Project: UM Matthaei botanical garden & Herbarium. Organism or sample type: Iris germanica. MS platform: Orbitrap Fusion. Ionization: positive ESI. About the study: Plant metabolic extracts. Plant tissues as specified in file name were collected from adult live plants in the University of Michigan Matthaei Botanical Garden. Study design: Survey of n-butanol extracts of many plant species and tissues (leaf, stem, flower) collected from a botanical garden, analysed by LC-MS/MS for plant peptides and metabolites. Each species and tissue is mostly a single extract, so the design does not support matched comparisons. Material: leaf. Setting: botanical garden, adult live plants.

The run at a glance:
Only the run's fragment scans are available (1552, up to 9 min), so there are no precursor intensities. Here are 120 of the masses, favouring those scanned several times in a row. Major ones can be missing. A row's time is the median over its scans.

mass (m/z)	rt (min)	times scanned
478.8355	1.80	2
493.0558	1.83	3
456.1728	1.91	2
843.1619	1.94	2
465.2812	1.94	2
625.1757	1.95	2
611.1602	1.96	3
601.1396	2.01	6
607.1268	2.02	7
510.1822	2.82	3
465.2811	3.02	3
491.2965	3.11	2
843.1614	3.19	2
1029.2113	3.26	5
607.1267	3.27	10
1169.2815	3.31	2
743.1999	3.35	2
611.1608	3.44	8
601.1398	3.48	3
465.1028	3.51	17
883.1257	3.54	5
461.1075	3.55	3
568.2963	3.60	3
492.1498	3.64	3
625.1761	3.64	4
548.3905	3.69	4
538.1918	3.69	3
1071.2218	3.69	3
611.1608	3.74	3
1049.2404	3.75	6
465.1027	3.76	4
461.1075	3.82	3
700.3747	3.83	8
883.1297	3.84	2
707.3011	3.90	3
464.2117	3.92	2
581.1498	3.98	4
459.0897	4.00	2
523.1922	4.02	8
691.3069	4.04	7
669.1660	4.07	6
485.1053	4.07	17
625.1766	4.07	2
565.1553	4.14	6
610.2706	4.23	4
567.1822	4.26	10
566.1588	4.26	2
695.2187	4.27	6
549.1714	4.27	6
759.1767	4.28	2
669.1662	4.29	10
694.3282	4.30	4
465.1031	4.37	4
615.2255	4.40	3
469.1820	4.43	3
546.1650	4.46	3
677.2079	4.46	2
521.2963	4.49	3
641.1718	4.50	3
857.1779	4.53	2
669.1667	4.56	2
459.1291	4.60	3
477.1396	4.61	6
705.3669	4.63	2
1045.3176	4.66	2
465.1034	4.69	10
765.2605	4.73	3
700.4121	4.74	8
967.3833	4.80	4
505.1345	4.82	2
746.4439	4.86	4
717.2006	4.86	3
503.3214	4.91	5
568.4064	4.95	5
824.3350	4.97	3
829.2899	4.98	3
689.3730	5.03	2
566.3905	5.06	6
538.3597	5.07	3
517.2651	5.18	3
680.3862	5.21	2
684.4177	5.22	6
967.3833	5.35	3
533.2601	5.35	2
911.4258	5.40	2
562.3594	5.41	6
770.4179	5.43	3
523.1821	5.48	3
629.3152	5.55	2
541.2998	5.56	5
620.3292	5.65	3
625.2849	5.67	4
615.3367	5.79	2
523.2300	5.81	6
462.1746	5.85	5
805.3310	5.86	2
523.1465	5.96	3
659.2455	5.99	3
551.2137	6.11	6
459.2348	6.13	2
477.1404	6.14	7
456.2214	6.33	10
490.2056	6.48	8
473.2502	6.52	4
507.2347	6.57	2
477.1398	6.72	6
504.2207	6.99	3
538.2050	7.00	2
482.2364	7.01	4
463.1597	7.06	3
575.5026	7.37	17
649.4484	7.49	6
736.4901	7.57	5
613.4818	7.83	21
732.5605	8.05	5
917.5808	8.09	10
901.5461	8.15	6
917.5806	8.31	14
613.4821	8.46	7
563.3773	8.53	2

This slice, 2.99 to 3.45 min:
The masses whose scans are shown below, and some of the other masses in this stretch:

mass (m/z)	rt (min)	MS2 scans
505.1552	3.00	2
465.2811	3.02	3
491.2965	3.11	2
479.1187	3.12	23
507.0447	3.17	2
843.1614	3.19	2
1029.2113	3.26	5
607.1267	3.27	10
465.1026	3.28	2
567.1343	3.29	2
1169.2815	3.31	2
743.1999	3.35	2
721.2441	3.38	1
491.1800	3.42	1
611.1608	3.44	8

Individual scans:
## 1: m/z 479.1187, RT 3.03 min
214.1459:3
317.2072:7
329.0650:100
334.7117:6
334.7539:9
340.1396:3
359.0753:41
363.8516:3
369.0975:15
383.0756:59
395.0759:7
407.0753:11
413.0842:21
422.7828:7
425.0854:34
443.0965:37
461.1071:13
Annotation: The ion is C22H23O12+. Confidence 1.00. Class: Flavonoids.

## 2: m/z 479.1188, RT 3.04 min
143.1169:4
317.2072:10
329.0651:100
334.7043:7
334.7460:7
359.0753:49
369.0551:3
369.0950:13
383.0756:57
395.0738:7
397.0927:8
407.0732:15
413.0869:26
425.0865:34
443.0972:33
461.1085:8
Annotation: The ion is C22H23O12+. Confidence 1.00. Class: Flavonoids.

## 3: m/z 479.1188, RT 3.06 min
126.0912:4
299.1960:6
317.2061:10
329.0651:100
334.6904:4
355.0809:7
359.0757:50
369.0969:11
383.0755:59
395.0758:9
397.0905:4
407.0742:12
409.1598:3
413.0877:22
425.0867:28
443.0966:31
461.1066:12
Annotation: The ion is C22H23O12+. Confidence 1.00. Class: Flavonoids.

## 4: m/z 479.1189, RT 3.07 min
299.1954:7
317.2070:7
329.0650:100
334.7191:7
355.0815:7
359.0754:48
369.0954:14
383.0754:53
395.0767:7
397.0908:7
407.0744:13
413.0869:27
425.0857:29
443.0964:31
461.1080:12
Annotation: The ion is C22H23O12+. Confidence 1.00.

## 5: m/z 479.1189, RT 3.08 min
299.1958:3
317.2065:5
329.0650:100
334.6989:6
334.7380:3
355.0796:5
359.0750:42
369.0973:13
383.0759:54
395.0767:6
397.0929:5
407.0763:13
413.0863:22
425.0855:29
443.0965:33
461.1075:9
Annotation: The ion is C22H23O12+. Confidence 1.00. Class: Flavonoids.

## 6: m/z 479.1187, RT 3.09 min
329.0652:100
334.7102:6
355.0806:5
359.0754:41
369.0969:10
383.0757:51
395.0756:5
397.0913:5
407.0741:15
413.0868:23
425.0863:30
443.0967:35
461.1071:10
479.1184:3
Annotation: The ion is C22H23O12+. Confidence 1.00.

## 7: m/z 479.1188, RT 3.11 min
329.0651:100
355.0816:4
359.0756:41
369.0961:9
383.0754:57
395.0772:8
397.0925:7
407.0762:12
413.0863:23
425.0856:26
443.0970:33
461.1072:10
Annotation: The ion is C22H23O12+. Confidence 1.00. Class: Flavonoids.

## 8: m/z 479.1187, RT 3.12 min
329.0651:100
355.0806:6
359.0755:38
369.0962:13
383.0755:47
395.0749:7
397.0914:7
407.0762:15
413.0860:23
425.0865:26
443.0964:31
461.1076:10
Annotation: The ion is C22H23O12+. Confidence 1.00.

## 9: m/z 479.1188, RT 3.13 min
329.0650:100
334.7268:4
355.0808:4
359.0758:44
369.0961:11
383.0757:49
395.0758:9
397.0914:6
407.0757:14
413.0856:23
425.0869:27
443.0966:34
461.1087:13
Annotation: The ion is C22H23O12+. Confidence 1.00.

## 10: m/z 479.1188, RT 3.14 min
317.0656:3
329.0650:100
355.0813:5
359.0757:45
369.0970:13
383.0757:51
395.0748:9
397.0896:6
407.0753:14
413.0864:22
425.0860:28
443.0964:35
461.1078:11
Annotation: The ion is C22H23O12+. Confidence 1.00. Class: Flavonoids.

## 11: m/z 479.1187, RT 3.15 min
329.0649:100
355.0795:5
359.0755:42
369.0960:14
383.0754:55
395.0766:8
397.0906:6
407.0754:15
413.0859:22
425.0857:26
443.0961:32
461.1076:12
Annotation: The ion is C22H23O12+. Confidence 1.00. Class: Flavonoids.

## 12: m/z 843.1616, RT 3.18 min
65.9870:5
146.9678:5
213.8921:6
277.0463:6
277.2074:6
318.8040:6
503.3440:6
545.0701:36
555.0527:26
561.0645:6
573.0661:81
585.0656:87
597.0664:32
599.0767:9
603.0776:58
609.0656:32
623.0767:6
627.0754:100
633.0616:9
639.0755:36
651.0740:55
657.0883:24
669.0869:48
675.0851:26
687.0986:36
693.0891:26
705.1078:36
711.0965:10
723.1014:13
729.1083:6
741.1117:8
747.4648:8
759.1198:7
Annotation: Best ion formula, uncertain: C38H35O22+.

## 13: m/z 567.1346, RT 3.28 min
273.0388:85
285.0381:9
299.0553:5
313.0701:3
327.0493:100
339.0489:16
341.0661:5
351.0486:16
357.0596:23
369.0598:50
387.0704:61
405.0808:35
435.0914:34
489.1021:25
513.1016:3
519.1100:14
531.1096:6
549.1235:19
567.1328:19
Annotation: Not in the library, but it fragments like Neomangiferin (O=c1c2cc(OC3OC(CO)C(O)C(O)C3O)c(O)cc2oc2cc(O)c(C3OC(CO)C(O)C(O)C3O)c(O)c12) offset by -18.0106 = -H2O. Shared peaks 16, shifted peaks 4. Ion formula C25H27O15+. Suggests water lost: an anhydro form, or an in-source dehydration ion of the same compound. Treat the relationship as a lead only.

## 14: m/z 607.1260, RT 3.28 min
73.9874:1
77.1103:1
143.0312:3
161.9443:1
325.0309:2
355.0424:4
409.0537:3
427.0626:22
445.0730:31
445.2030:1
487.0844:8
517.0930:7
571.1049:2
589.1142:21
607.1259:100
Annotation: Losses from the precursor: H2O to 589.1142, C6H10O5 to 445.0730, C6H12O6 to 427.0626. [M+Na]+ of C25H28O16; a weak lead is O=c1c2cc(O)c(OC3OC(CO)C(O)C(O)C3O)cc2oc2cc(O)c(C3OC(CO)C(O)C(O)C3O)c(O)c12 or something close to it. Confidence 0.51.

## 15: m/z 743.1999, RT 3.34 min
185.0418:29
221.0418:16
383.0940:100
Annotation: Best ion formula, uncertain: C30H40NaO20+. Confidence 0.90.

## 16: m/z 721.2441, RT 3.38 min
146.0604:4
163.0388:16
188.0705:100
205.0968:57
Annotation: Ranked ion formulas (unconfirmed): C33H41N2O16+, score 0.26. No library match.

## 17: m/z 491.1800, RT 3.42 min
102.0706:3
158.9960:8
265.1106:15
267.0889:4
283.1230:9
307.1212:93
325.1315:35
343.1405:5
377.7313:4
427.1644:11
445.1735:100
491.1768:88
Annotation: Losses from the precursor: CH2O2 to 445.1735, CH2O2 + H2O to 427.1644. Ranked ion formulas (unconfirmed): C19H31N4O9S+, score 0.17. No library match.

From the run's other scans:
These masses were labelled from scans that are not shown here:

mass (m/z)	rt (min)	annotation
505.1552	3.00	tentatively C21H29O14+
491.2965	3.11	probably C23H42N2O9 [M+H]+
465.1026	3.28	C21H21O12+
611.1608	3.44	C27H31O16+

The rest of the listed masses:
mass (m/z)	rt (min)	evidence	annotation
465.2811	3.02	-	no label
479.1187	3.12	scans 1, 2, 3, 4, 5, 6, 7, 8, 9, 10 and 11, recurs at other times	C22H23O12+ (perhaps background, or a peak's tail)
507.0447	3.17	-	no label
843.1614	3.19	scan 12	tentatively C38H35O22+
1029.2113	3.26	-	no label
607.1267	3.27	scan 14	tentatively O=c1c2cc(O)c(OC3OC(CO)C(O)C(O)C3O)cc2oc2cc(O)c(C3OC(CO)C(O)C(O)C3O)c(O)c12 or an isomer, C25H28O16 [M+Na]+
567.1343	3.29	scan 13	C25H27O15+
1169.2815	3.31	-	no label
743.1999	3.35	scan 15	tentatively C30H40NaO20+
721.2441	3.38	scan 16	no label
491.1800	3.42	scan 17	no label